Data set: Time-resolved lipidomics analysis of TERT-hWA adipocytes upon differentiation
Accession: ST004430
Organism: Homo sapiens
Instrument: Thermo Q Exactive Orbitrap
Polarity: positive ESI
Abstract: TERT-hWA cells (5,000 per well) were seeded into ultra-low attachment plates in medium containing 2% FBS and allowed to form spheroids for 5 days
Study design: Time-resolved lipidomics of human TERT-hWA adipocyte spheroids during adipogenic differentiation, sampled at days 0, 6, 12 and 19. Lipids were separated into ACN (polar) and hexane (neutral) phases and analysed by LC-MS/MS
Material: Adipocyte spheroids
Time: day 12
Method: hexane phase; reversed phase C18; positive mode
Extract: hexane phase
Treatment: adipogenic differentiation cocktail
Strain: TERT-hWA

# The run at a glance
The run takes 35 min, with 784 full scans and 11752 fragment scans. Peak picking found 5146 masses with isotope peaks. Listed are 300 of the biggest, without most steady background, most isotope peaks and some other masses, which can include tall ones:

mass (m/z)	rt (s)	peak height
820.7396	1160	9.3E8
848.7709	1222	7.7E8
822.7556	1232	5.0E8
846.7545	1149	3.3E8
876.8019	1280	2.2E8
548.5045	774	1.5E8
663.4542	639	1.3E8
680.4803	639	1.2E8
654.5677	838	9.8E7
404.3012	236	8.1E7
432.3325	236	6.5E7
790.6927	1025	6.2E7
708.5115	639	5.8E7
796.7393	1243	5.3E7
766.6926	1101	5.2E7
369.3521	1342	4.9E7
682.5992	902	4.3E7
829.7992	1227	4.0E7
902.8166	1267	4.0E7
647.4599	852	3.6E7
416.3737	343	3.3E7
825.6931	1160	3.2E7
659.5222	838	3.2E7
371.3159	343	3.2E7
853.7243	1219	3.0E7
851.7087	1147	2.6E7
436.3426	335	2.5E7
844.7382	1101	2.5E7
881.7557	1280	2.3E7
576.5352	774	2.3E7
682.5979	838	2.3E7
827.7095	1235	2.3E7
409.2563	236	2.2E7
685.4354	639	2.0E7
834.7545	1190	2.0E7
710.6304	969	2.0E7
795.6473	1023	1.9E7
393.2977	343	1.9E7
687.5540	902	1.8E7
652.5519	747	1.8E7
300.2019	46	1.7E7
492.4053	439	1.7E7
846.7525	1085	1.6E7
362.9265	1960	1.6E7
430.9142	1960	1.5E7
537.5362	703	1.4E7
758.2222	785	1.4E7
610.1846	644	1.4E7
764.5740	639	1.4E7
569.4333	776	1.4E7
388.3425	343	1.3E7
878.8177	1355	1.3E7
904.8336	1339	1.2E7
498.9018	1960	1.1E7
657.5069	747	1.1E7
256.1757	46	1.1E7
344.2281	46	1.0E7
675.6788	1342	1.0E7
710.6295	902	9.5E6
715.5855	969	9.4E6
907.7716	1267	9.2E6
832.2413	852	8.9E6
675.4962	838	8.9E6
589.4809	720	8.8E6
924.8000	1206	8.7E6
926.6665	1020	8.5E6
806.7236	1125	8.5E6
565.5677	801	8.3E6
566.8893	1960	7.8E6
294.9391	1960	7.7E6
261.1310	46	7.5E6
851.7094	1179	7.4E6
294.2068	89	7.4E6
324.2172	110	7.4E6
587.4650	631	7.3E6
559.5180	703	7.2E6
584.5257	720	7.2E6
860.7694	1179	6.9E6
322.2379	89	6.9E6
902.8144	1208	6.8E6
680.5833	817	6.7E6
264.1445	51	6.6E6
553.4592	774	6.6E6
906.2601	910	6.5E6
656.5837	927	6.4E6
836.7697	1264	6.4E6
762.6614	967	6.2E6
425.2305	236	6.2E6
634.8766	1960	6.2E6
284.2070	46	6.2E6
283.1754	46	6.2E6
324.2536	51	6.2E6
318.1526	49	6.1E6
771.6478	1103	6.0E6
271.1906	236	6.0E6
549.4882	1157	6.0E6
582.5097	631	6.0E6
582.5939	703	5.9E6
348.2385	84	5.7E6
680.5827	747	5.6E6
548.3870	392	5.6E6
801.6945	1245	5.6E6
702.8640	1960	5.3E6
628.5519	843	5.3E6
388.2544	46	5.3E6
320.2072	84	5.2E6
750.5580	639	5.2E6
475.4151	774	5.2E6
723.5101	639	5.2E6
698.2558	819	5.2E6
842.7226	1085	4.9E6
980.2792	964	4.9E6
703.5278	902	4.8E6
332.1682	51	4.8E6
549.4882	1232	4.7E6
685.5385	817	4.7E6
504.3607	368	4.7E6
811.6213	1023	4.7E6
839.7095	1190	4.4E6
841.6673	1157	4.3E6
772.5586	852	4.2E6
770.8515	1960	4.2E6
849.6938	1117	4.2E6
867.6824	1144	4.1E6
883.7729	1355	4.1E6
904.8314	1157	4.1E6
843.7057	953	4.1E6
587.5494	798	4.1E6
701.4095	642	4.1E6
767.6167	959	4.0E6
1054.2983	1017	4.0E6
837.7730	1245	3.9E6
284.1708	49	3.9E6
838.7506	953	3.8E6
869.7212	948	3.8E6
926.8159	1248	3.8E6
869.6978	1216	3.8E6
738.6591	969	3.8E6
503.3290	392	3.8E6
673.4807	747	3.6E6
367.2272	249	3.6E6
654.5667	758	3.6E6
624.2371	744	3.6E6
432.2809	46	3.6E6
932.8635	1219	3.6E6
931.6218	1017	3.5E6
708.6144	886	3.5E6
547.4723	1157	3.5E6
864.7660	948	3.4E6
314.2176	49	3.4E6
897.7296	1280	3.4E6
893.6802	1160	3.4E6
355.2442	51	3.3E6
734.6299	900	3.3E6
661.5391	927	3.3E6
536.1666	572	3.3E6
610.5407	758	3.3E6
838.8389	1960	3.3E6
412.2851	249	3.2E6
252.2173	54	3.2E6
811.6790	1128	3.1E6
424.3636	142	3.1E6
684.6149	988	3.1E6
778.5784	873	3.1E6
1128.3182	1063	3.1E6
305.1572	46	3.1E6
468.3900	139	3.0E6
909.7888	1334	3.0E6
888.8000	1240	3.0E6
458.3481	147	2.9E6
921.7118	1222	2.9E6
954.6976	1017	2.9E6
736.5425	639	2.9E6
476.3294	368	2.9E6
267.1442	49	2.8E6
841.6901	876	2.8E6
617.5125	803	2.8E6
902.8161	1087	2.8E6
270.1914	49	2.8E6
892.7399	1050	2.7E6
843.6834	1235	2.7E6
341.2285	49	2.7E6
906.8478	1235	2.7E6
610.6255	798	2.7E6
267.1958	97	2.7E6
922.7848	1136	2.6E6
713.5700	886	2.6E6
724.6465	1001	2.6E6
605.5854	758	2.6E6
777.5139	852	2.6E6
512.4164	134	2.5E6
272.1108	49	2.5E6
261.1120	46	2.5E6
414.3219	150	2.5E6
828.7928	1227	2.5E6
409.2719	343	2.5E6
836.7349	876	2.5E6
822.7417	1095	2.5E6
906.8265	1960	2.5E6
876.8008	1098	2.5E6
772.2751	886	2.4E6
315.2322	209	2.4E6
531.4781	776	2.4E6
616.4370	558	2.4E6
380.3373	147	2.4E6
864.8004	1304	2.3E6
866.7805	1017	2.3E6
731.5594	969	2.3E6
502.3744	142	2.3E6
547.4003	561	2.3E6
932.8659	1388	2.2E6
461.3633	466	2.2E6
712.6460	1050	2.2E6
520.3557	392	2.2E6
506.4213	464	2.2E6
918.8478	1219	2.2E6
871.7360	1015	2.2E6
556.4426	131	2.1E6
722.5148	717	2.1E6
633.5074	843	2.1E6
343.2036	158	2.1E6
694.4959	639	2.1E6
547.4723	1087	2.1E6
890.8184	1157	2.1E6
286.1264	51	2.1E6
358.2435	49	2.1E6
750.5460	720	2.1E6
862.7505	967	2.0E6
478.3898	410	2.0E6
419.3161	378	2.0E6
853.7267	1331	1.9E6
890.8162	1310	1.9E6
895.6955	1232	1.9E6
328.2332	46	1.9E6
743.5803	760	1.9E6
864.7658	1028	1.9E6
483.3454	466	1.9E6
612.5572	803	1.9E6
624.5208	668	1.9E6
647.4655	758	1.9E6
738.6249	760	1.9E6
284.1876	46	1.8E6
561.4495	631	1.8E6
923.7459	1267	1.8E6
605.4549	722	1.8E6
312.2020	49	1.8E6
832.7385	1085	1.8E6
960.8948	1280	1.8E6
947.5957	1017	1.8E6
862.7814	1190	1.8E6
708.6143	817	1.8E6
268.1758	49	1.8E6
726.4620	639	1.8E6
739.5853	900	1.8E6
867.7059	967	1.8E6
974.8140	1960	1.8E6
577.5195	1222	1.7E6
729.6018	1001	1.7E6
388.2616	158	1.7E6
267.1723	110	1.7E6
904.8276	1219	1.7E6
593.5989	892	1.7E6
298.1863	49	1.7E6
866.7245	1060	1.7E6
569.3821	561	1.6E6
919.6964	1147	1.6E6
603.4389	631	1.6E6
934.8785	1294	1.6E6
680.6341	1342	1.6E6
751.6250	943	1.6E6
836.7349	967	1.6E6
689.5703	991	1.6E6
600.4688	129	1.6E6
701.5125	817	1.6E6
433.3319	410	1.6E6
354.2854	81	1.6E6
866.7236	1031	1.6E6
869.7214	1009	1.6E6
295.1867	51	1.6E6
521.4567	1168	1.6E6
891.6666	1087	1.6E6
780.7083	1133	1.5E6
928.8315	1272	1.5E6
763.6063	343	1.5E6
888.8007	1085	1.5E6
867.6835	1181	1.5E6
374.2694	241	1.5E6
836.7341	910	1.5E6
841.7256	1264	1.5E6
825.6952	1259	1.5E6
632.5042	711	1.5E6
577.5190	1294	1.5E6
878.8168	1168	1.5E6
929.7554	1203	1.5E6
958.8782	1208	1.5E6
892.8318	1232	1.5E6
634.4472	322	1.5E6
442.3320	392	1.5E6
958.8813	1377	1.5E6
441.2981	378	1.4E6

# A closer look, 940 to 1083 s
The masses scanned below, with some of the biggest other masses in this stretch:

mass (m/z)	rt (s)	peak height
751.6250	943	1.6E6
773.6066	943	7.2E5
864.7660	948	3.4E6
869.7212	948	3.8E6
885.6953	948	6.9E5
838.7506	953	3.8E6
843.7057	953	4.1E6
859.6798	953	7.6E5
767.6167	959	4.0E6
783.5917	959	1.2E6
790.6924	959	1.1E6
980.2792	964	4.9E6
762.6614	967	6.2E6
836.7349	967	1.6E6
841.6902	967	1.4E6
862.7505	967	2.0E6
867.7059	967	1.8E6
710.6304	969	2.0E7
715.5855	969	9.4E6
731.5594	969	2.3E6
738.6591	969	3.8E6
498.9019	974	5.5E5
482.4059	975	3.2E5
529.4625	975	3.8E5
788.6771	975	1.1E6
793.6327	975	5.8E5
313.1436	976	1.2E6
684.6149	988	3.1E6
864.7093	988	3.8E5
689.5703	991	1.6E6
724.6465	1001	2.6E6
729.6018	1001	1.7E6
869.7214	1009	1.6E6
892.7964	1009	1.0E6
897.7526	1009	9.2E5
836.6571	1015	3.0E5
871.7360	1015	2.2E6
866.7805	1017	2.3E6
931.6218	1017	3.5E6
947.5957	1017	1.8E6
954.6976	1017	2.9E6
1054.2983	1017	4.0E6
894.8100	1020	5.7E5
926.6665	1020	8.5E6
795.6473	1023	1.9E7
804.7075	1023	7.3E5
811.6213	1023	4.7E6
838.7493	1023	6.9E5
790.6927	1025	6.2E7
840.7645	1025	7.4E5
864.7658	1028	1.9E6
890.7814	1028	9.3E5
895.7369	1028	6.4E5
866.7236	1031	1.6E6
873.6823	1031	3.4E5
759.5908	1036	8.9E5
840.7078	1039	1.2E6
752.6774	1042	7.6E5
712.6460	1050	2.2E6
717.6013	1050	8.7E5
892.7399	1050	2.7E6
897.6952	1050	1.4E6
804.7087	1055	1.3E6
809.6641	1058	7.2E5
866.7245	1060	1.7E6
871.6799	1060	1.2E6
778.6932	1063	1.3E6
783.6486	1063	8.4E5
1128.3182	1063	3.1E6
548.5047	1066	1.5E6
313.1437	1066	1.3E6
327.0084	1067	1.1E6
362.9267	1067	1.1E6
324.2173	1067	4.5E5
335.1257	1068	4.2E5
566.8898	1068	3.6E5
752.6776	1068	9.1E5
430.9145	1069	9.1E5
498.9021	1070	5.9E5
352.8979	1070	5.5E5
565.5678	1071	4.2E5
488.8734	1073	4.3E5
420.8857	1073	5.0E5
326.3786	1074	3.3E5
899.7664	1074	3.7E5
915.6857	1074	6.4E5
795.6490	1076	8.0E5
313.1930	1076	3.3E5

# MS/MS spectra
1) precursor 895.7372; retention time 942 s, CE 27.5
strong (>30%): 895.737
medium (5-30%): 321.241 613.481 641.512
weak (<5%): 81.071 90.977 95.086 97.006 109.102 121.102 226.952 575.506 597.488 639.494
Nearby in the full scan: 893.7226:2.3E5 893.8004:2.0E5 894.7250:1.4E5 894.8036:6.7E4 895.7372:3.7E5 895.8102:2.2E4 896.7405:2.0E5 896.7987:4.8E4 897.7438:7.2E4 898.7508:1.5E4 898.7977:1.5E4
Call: The ion is C55H100NaO7+. Confidence 0.92. Class: Glycerolipids.
Peak formulas, by exact mass:
81.071: C6H9+
95.086: C7H11+
109.102: C8H13+
121.102: C9H13+
321.241: C18H34NaO3+
575.506: C37H67O4+
597.488: C37H66NaO4+
613.481: C37H66NaO5+
895.737: C55H100NaO7+ precursor

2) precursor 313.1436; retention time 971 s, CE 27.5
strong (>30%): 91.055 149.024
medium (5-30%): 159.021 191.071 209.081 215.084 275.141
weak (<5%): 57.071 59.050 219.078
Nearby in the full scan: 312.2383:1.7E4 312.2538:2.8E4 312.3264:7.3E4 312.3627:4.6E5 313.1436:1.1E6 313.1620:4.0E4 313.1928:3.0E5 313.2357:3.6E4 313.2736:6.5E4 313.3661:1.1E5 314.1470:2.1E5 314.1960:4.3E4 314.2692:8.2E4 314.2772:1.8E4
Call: [M+H]+ of C19H20O4; probably Benzyl butyl phthalate, CCCCOC(=O)c1ccccc1C(=O)OCc1ccccc1 or a near isomer. Confidence 0.83.
Peak formulas, by exact mass:
91.055: C7H7+
149.024: C8H5O3+
191.071: C11H11O3+
209.081: C11H13O4+

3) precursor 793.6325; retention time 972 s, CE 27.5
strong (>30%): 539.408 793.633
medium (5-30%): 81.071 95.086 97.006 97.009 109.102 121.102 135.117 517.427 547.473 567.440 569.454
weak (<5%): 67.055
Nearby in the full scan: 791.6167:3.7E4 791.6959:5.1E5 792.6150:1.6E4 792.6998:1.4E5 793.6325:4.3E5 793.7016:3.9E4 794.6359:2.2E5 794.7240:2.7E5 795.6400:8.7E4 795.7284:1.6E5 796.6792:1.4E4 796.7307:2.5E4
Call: Ion C49H86NaO6+, likely [M+Na]+ of C49H86O6; structure open. Confidence 0.90.
Peak formulas, by exact mass:
67.055: C5H7+
81.071: C6H9+
95.086: C7H11+
109.102: C8H13+
121.102: C9H13+
135.117: C10H15+
539.408: C33H56NaO4+
567.440: C35H60NaO4+
793.633: C49H86NaO6+ precursor

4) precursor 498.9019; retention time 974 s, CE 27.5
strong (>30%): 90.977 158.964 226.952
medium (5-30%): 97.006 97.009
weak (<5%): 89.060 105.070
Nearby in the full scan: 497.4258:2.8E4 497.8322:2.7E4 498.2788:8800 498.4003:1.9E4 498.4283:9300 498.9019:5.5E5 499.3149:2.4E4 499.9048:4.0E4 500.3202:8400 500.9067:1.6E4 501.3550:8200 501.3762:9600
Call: Likely salt cluster ion. Confidence 0.96.

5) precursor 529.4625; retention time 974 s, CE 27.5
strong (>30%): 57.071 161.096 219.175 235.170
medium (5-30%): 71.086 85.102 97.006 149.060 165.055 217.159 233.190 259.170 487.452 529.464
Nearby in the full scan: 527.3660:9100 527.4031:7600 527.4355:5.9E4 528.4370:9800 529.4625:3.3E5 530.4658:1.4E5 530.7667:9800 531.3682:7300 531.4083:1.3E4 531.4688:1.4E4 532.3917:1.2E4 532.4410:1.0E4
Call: Ion formula probably C35H61O3+. Confidence 0.69.
Peak formulas, by exact mass:
57.071: C4H9+
71.086: C5H11+
85.102: C6H13+
149.060: C9H9O2+
161.096: C11H13O+
165.055: C9H9O3+
217.159: C15H21O+
219.175: C15H23O+
233.190: C16H25O+
235.170: C15H23O2+
259.170: C17H23O2+
487.452: C33H59O2+
529.464: C35H61O3+ precursor

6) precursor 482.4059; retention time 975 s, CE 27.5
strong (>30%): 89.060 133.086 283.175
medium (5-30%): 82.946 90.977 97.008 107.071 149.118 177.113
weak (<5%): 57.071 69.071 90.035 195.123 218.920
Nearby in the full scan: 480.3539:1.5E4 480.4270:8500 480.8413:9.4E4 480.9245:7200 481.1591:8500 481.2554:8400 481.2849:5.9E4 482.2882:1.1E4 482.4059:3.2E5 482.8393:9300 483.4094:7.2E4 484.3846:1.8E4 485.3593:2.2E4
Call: Ion C25H56NO7+, likely [M+NH4]+ of C25H52O7; structure open. Confidence 0.90.
Ranked candidates for C25H52O7 [M+NH4]+:
CCCCCCCCCCCCCOCCOCCOCCOCCOCCOCCO (0.27)
CCCCCCCCCCCC(C)OCCOCCOCCOCCOCCOCCO (in silico) (0.08)
something else (0.65)
Peak formulas, by exact mass:
107.071: C4H11O3+
149.118: C7H17O3+
283.175: C12H27O7+

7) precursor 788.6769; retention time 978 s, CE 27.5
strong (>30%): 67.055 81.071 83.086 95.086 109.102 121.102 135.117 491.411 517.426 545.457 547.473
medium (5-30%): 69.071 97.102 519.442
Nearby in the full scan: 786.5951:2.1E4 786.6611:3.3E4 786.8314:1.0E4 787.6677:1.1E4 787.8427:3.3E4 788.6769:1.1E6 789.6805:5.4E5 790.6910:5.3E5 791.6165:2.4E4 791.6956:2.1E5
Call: Appears at about the same time as scan 3, and together they fit one molecule, C49H86O6, as [M+Na]+ there and [M+NH4]+ here. triacylglycerol; TG 46:4; C49H86O6; [M+NH4]+.
Peak formulas, by exact mass:
67.055: C5H7+
69.071: C5H9+
81.071: C6H9+
83.086: C6H11+
95.086: C7H11+
97.102: C7H13+
109.102: C8H13+
121.102: C9H13+
135.117: C10H15+
491.411: C31H55O4+
517.426: C33H57O4+
519.442: C33H59O4+
545.457: C35H61O4+
547.473: C35H63O4+

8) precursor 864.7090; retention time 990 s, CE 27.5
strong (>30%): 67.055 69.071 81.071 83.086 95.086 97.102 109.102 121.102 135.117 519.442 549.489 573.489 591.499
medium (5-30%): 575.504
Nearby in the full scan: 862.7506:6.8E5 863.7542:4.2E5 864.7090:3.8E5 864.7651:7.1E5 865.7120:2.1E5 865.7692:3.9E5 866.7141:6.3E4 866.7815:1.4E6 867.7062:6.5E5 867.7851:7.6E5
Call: Ion formula probably C55H94NO6+. The spectrum may be mixed.
Peak formulas, by exact mass:
67.055: C5H7+
69.071: C5H9+
81.071: C6H9+
83.086: C6H11+
95.086: C7H11+
97.102: C7H13+
109.102: C8H13+
121.102: C9H13+
135.117: C10H15+
519.442: C33H59O4+
549.489: C35H65O4+
573.489: C37H65O4+
591.499: C37H67O5+

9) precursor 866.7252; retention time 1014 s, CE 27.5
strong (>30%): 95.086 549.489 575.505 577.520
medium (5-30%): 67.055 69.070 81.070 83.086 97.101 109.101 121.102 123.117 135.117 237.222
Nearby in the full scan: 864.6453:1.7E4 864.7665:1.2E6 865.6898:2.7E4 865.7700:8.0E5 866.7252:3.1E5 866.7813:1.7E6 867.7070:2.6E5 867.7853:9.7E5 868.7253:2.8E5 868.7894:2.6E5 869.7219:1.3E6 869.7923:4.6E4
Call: Ion C55H96NO6+, likely [M+NH4]+ of C55H92O6; structure open. Confidence 0.89. Class: Glycerolipids. The spectrum may be mixed.
Peak formulas, by exact mass:
67.055: C5H7+
69.070: C5H9+
81.070: C6H9+
83.086: C6H11+
95.086: C7H11+
97.101: C7H13+
109.101: C8H13+
121.102: C9H13+
123.117: C9H15+
135.117: C10H15+
237.222: C16H29O+
549.489: C35H65O4+
575.505: C37H67O4+
577.520: C37H69O4+

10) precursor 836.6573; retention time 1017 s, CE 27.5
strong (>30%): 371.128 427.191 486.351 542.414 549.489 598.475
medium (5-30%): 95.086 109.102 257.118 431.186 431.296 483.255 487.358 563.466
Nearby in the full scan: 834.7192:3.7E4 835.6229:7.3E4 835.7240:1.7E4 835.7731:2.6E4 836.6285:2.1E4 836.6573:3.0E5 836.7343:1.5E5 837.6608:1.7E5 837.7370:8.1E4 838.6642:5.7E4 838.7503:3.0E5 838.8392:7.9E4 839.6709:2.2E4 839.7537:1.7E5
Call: Low-mass fragments fit 109.102 C8H13+, 95.086 C7H11+.

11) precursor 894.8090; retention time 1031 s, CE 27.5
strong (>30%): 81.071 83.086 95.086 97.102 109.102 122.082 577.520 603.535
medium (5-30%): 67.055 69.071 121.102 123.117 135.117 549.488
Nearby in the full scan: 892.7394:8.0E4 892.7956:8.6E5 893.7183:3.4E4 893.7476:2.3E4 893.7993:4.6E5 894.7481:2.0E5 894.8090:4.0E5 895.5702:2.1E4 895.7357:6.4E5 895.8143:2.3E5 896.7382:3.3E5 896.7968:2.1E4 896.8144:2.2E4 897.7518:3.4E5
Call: The ion is C55H108NO7+. Confidence 0.92.
Peak formulas, by exact mass:
67.055: C5H7+
69.071: C5H9+
81.071: C6H9+
83.086: C6H11+
95.086: C7H11+
97.102: C7H13+
109.102: C8H13+
121.102: C9H13+
123.117: C9H15+
135.117: C10H15+

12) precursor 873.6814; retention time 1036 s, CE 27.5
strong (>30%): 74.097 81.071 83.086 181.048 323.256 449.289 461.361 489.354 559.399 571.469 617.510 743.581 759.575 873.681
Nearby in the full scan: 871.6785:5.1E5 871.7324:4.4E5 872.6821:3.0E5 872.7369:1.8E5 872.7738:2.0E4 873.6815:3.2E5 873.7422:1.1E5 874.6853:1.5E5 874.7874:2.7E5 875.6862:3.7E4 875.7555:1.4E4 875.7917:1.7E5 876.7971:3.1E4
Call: Low-mass fragments fit 83.086 C6H11+, 81.071 C6H9+, 74.097 C4H12N+.

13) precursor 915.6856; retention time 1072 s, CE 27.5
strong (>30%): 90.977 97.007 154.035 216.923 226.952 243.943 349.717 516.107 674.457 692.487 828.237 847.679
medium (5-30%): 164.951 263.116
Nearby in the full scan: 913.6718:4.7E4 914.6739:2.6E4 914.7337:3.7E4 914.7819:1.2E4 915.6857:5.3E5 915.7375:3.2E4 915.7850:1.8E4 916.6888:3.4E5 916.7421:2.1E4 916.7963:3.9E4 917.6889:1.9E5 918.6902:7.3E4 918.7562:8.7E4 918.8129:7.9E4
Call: The ion is C57H96KO6+. Another ion of the same compound would help confirm this. Much of the strong signal is not assigned to this ion.

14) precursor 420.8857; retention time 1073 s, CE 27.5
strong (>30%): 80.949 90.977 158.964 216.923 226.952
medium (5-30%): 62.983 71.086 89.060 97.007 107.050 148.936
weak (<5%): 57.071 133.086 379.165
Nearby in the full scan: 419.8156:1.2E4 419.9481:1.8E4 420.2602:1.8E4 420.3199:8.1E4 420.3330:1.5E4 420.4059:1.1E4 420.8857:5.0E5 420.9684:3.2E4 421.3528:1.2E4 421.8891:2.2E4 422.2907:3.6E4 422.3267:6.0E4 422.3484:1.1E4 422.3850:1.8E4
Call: Likely inorganic or metal-containing ion. Confidence 0.80.

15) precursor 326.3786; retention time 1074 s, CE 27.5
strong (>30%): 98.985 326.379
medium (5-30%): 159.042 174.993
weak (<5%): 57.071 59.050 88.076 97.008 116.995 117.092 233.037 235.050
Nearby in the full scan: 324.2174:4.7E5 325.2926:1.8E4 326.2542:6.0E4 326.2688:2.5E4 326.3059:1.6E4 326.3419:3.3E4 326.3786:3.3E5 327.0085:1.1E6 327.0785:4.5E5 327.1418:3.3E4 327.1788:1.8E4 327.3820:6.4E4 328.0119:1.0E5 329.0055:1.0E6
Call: Ion formula probably C22H48N+.

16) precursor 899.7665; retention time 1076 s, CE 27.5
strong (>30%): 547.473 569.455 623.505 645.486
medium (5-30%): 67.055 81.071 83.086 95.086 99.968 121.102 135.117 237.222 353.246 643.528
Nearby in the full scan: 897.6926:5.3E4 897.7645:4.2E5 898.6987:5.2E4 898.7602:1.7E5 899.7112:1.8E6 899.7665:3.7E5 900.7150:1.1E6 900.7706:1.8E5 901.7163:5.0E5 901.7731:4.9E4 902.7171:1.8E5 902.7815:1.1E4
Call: Ion formula probably C55H104NaO7+. Confidence 0.80. Class: Glycerolipids. The spectrum may be mixed.
Peak formulas, by exact mass:
67.055: C5H7+
81.071: C6H9+
83.086: C6H11+
95.086: C7H11+
121.102: C9H13+
135.117: C10H15+
237.222: C16H29O+
569.455: C35H62NaO4+
643.528: C39H72NaO5+

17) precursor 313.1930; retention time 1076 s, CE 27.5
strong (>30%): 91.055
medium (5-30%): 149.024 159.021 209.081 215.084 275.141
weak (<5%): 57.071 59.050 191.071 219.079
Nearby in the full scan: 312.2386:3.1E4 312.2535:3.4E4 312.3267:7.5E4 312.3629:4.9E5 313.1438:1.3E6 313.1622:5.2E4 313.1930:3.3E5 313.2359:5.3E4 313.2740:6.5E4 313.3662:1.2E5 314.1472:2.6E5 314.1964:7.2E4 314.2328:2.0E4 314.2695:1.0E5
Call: Low-mass fragments fit 91.055 C7H7+. Tentative formulas, best first: C17H30O3P+ 0.36. The spectrum may be mixed.

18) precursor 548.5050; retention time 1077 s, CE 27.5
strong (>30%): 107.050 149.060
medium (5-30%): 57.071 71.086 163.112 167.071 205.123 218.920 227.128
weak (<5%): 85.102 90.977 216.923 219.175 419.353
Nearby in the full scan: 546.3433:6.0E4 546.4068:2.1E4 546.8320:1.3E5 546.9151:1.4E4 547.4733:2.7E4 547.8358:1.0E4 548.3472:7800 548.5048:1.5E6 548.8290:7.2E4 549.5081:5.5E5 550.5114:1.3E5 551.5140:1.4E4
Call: [M+NH4]+ of C35H62O3; probably Irganox 1076, CCCCCCCCCCCCCCCCCCOC(=O)CCc1cc(C(C)(C)C)c(O)c(C(C)(C)C)c1 or a near isomer. Confidence 0.83.
Peak formulas, by exact mass:
57.071: C4H9+
71.086: C5H11+
107.050: C7H7O+
149.060: C9H9O2+
163.112: C11H15O+
167.071: C9H11O3+
205.123: C13H17O2+

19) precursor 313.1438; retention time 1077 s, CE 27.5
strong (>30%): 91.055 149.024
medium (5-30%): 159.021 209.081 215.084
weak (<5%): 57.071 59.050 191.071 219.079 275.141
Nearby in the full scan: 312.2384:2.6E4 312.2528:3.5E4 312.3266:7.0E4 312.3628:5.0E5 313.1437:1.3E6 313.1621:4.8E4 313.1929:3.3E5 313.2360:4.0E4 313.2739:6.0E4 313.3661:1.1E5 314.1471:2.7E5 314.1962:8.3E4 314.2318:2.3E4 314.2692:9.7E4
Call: [M+H]+ of C19H20O4; probably Benzyl butyl phthalate, CCCCOC(=O)c1ccccc1C(=O)OCc1ccccc1 or a near isomer. Confidence 0.83.
Peak formulas, by exact mass:
57.071: C4H9+
59.050: C3H7O+
91.055: C7H7+
149.024: C8H5O3+
191.071: C11H11O3+
209.081: C11H13O4+

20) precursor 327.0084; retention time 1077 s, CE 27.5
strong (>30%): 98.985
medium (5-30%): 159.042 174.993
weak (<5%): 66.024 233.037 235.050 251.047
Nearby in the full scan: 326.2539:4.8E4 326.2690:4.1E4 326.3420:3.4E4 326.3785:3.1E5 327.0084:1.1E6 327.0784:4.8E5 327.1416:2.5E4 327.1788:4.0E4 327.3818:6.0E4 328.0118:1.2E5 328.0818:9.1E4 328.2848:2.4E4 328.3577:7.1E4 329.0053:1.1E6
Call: Ion formula probably C9H19Cl3O4P+.

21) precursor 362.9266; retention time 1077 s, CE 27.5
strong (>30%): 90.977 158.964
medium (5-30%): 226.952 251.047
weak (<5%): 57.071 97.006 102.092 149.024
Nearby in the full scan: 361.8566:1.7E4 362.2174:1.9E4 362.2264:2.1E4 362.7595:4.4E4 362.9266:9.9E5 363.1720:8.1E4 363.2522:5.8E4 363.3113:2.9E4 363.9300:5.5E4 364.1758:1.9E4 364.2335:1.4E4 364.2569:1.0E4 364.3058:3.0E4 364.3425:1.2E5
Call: Likely salt cluster ion. Confidence 0.94.

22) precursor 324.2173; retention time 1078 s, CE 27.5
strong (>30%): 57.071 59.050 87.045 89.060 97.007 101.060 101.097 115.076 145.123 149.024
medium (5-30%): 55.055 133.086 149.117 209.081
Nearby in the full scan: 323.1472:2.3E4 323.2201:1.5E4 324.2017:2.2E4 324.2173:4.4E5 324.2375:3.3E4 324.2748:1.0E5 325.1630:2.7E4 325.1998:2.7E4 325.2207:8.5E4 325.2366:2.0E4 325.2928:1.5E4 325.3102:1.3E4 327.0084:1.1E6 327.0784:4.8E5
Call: Tentatively Dipentyl phthalate, CCCCCOC(=O)c1ccccc1C(=O)OCCCCC or a related isomer (C18H26O4, [M+NH4]+). Confidence 0.58.
Peak formulas, by exact mass:
55.055: C4H7+
57.071: C4H9+
59.050: C3H7O+
87.045: C4H7O2+
101.060: C5H9O2+
101.097: C6H13O+
115.076: C6H11O2+
145.123: C8H17O2+
149.024: C8H5O3+
149.117: C7H17O3+
209.081: C11H13O4+

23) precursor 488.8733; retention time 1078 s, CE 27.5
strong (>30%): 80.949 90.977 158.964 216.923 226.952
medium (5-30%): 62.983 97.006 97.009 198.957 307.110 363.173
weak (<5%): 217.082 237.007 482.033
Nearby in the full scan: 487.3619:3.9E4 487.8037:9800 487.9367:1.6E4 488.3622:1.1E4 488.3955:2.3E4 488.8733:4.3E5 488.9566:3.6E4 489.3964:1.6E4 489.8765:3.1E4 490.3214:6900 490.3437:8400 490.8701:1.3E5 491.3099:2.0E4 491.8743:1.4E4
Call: Likely inorganic or metal-containing ion. Confidence 0.80.

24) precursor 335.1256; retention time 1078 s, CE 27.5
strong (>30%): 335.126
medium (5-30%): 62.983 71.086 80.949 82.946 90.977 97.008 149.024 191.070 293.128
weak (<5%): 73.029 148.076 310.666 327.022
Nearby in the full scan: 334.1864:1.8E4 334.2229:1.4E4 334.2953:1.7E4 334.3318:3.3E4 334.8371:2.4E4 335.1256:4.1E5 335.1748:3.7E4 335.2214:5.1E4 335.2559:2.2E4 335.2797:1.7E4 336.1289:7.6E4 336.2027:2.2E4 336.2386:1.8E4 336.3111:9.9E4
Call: The ion is C19H20NaO4+. Another ion of the same compound would help confirm this.

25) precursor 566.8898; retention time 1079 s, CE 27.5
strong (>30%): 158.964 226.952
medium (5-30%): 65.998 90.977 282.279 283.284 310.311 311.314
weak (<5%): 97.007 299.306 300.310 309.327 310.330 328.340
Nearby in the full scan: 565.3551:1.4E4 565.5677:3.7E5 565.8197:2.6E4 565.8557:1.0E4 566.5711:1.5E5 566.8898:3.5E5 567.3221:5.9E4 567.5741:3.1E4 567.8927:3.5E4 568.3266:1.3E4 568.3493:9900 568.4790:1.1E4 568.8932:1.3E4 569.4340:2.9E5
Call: Likely salt cluster ion. Confidence 0.82.

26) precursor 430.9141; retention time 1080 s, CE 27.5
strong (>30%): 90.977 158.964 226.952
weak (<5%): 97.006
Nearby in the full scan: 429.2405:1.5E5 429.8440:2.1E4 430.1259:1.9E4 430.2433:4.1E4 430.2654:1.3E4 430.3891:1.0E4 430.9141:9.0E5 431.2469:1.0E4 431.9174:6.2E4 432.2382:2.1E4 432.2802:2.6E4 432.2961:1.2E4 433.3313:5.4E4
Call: Likely salt cluster ion. Confidence 0.84.

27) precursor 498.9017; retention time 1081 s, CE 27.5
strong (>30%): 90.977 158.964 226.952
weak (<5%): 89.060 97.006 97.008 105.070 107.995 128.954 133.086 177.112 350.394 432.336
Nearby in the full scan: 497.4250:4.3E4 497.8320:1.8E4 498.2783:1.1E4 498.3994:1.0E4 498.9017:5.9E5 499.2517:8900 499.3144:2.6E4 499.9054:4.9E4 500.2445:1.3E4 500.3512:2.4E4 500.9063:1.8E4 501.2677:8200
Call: Likely salt cluster ion. Confidence 0.96.

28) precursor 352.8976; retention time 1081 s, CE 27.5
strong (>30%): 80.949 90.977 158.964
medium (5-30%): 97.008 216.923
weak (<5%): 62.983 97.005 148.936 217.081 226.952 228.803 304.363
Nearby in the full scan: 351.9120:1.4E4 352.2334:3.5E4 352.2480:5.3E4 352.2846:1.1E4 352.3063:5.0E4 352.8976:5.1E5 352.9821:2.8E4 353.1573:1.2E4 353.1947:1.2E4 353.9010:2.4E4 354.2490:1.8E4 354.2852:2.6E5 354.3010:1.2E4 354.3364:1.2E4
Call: Likely inorganic or metal-containing ion. Confidence 0.80.

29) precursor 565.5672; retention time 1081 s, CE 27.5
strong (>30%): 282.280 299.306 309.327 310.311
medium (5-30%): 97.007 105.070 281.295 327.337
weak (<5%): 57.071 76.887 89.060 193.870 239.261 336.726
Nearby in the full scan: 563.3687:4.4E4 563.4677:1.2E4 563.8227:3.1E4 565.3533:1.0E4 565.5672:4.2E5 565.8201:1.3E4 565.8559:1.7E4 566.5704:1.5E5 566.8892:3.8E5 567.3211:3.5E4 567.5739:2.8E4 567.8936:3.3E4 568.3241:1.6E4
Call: [M+H]+ of C36H72N2O2; probably N-[2-(hexadecanoylamino)ethyl]octadecanamide, CCCCCCCCCCCCCCCCCC(=O)NCCNC(=O)CCCCCCCCCCCCCCC or a near isomer. Confidence 0.73.
Peak formulas, by exact mass:
105.070: C8H9+
282.280: C18H36NO+
299.306: C18H39N2O+
309.327: C20H41N2+
310.311: C20H40NO+

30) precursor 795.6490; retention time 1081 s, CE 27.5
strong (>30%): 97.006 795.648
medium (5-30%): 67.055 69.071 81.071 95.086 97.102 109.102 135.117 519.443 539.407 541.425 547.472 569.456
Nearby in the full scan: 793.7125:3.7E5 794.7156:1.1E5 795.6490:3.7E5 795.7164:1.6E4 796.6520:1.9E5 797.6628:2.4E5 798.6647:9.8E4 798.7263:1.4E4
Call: Ion C49H88NaO6+, likely [M+Na]+ of C49H88O6; structure open. This scan alone may not settle the call. Confidence 0.85.
Peak formulas, by exact mass:
67.055: C5H7+
69.071: C5H9+
81.071: C6H9+
95.086: C7H11+
97.102: C7H13+
109.102: C8H13+
135.117: C10H15+
541.425: C33H58NaO4+
547.472: C33H64NaO4+
569.456: C35H62NaO4+
795.648: C49H88NaO6+ precursor

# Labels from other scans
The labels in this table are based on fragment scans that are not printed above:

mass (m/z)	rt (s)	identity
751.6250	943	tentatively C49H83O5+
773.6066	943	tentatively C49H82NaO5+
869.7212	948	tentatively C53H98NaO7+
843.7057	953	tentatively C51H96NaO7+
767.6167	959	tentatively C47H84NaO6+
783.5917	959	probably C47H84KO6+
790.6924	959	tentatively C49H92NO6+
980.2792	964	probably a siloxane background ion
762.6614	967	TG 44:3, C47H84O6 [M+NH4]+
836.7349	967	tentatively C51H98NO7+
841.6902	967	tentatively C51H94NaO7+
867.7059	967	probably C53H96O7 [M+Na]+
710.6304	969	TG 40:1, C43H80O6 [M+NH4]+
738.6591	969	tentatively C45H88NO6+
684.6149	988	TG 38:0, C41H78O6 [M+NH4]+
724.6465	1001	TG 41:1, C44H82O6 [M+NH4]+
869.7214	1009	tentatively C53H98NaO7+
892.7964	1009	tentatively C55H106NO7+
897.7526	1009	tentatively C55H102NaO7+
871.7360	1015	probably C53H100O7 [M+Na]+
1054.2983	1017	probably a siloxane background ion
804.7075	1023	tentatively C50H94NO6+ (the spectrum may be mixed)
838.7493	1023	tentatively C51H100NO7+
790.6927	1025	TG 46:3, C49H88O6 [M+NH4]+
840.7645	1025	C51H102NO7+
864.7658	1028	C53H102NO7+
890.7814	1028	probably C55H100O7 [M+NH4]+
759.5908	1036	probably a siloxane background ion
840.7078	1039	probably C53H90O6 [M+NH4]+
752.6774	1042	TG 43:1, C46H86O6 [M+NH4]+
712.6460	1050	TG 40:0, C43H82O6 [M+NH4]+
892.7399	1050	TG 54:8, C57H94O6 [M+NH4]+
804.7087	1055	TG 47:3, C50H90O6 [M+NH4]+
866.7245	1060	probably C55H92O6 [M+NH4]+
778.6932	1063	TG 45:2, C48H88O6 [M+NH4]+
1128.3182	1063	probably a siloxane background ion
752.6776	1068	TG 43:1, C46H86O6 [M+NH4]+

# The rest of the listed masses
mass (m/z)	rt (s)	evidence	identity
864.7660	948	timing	probably [M+NH4]+ of the molecule that gives 869.7212 (tentatively C53H98O7)
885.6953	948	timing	probably [M+K]+ of the molecule that gives 869.7212 (tentatively C53H98O7)
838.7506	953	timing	probably [M+NH4]+ of the molecule that gives 843.7057 (tentatively C51H96O7)
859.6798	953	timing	probably [M+K]+ of the molecule that gives 843.7057 (tentatively C51H96O7)
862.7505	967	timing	probably [M+NH4]+ of the molecule that gives 867.7059 (C53H96O7)
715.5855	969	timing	probably [M+Na]+ of the molecule that gives 710.6304 (TG 40:1)
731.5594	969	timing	probably [M+K]+ of the molecule that gives 710.6304 (TG 40:1)
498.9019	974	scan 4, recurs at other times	probably a salt cluster ion (perhaps background, or a peak's tail)
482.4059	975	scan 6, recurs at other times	probably C25H52O7 [M+NH4]+ (perhaps background, or a peak's tail)
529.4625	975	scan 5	tentatively C35H61O3+
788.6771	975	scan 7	TG 46:4, C49H86O6 [M+NH4]+
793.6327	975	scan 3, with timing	probably [M+Na]+ of the molecule that gives 788.6771 (TG 46:4)
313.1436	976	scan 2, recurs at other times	likely Benzyl butyl phthalate or an isomer, C19H20O4 [M+H]+, usually a lab contaminant (perhaps background, or a peak's tail)
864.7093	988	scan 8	tentatively C55H94NO6+ (the spectrum may be mixed)
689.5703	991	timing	probably [M+Na]+ of the molecule that gives 684.6149 (TG 38:0)
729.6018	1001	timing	probably [M+Na]+ of the molecule that gives 724.6465 (TG 41:1)
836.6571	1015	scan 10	unknown
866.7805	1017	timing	probably [M+NH4]+ of the molecule that gives 871.7360 (C53H100O7)
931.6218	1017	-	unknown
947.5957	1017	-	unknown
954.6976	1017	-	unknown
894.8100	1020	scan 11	C55H108NO7+
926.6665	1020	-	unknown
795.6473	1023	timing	probably [M+Na]+ of the molecule that gives 790.6927 (TG 46:3)
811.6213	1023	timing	probably [M+K]+ of the molecule that gives 790.6927 (TG 46:3)
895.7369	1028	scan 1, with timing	probably [M+Na]+ of the molecule that gives 890.7814 (C55H100O7)
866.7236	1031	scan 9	probably C55H92O6 [M+NH4]+ (the spectrum may be mixed)
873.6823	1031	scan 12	unknown
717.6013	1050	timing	probably [M+Na]+ of the molecule that gives 712.6460 (TG 40:0)
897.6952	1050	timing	probably [M+Na]+ of the molecule that gives 892.7399 (TG 54:8)
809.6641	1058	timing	probably [M+Na]+ of the molecule that gives 804.7087 (TG 47:3)
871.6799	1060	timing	probably [M+Na]+ of the molecule that gives 866.7245 (C55H92O6)
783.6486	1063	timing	probably [M+Na]+ of the molecule that gives 778.6932 (TG 45:2)
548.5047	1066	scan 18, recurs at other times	likely Irganox 1076 or an isomer, C35H62O3 [M+NH4]+, usually a lab contaminant (perhaps background, or a peak's tail)
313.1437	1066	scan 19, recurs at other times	likely Benzyl butyl phthalate or an isomer, C19H20O4 [M+H]+, usually a lab contaminant (perhaps background, or a peak's tail)
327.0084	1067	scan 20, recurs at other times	tentatively C9H19Cl3O4P+ (perhaps background, or a peak's tail)
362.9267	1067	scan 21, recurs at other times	probably a salt cluster ion (perhaps background, or a peak's tail)
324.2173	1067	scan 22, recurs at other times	tentatively Dipentyl phthalate or an isomer, C18H26O4 [M+NH4]+, usually a lab contaminant (perhaps background, or a peak's tail)
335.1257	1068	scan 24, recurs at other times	probably C19H20NaO4+ (perhaps background, or a peak's tail)
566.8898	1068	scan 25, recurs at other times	probably a salt cluster ion (perhaps background, or a peak's tail)
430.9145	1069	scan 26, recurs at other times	probably a salt cluster ion (perhaps background, or a peak's tail)
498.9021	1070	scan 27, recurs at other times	probably a salt cluster ion (perhaps background, or a peak's tail)
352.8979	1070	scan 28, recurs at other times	probably an inorganic or metal-containing ion (perhaps background, or a peak's tail)
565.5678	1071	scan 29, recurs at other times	likely N-[2-(hexadecanoylamino)ethyl]octadecanamide or an isomer, C36H72N2O2 [M+H]+, usually a lab contaminant (perhaps background, or a peak's tail)
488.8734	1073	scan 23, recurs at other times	probably an inorganic or metal-containing ion (perhaps background, or a peak's tail)
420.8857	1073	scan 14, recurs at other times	probably an inorganic or metal-containing ion (perhaps background, or a peak's tail)
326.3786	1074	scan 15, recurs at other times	tentatively C22H48N+ (perhaps background, or a peak's tail)
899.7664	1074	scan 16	tentatively C55H104NaO7+ (the spectrum may be mixed)
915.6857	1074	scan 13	probably C57H96KO6+ (the spectrum may be mixed)
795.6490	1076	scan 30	probably C49H88O6 [M+Na]+
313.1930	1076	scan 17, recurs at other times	unknown (perhaps background, or a peak's tail)

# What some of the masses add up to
- At 948 s, 3 masses probably come from one molecule, C53H98O7: 869.7212 [M+Na]+, 864.7660 [M+NH4]+ and 885.6953 [M+K]+.
- At 953 s, 3 masses probably come from one molecule, C51H96O7: 843.7057 [M+Na]+, 838.7506 [M+NH4]+ and 859.6798 [M+K]+.
- At 967 s, 2 masses probably come from one molecule, C53H96O7: 867.7059 [M+Na]+ and 862.7505 [M+NH4]+.
- At 969 s, 3 masses probably come from one molecule, TG 40:1 (C43H80O6): 710.6304 [M+NH4]+, 715.5855 [M+Na]+ and 731.5594 [M+K]+.
- At 975 s, 2 masses probably come from one molecule, TG 46:4 (C49H86O6): 788.6771 [M+NH4]+ and 793.6327 [M+Na]+.
- At 988 s, 2 masses probably come from one molecule, TG 38:0 (C41H78O6): 684.6149 [M+NH4]+ and 689.5703 [M+Na]+.
- At 1001 s, 2 masses probably come from one molecule, TG 41:1 (C44H82O6): 724.6465 [M+NH4]+ and 729.6018 [M+Na]+.
- At 1015 s, 2 masses probably come from one molecule, C53H100O7: 871.7360 [M+Na]+ and 866.7805 [M+NH4]+.
- At 1025 s, 3 masses probably come from one molecule, TG 46:3 (C49H88O6): 790.6927 [M+NH4]+, 795.6473 [M+Na]+ and 811.6213 [M+K]+.
- At 1028 s, 2 masses probably come from one molecule, C55H100O7: 890.7814 [M+NH4]+ and 895.7369 [M+Na]+.
- At 1050 s, 2 masses probably come from one molecule, TG 54:8 (C57H94O6): 892.7399 [M+NH4]+ and 897.6952 [M+Na]+.
- At 1050 s, 2 masses probably come from one molecule, TG 40:0 (C43H82O6): 712.6460 [M+NH4]+ and 717.6013 [M+Na]+.
- At 1055 s, 2 masses probably come from one molecule, TG 47:3 (C50H90O6): 804.7087 [M+NH4]+ and 809.6641 [M+Na]+.
- At 1060 s, 2 masses probably come from one molecule, C55H92O6: 866.7245 [M+NH4]+ and 871.6799 [M+Na]+.
- At 1063 s, 2 masses probably come from one molecule, TG 45:2 (C48H88O6): 778.6932 [M+NH4]+ and 783.6486 [M+Na]+.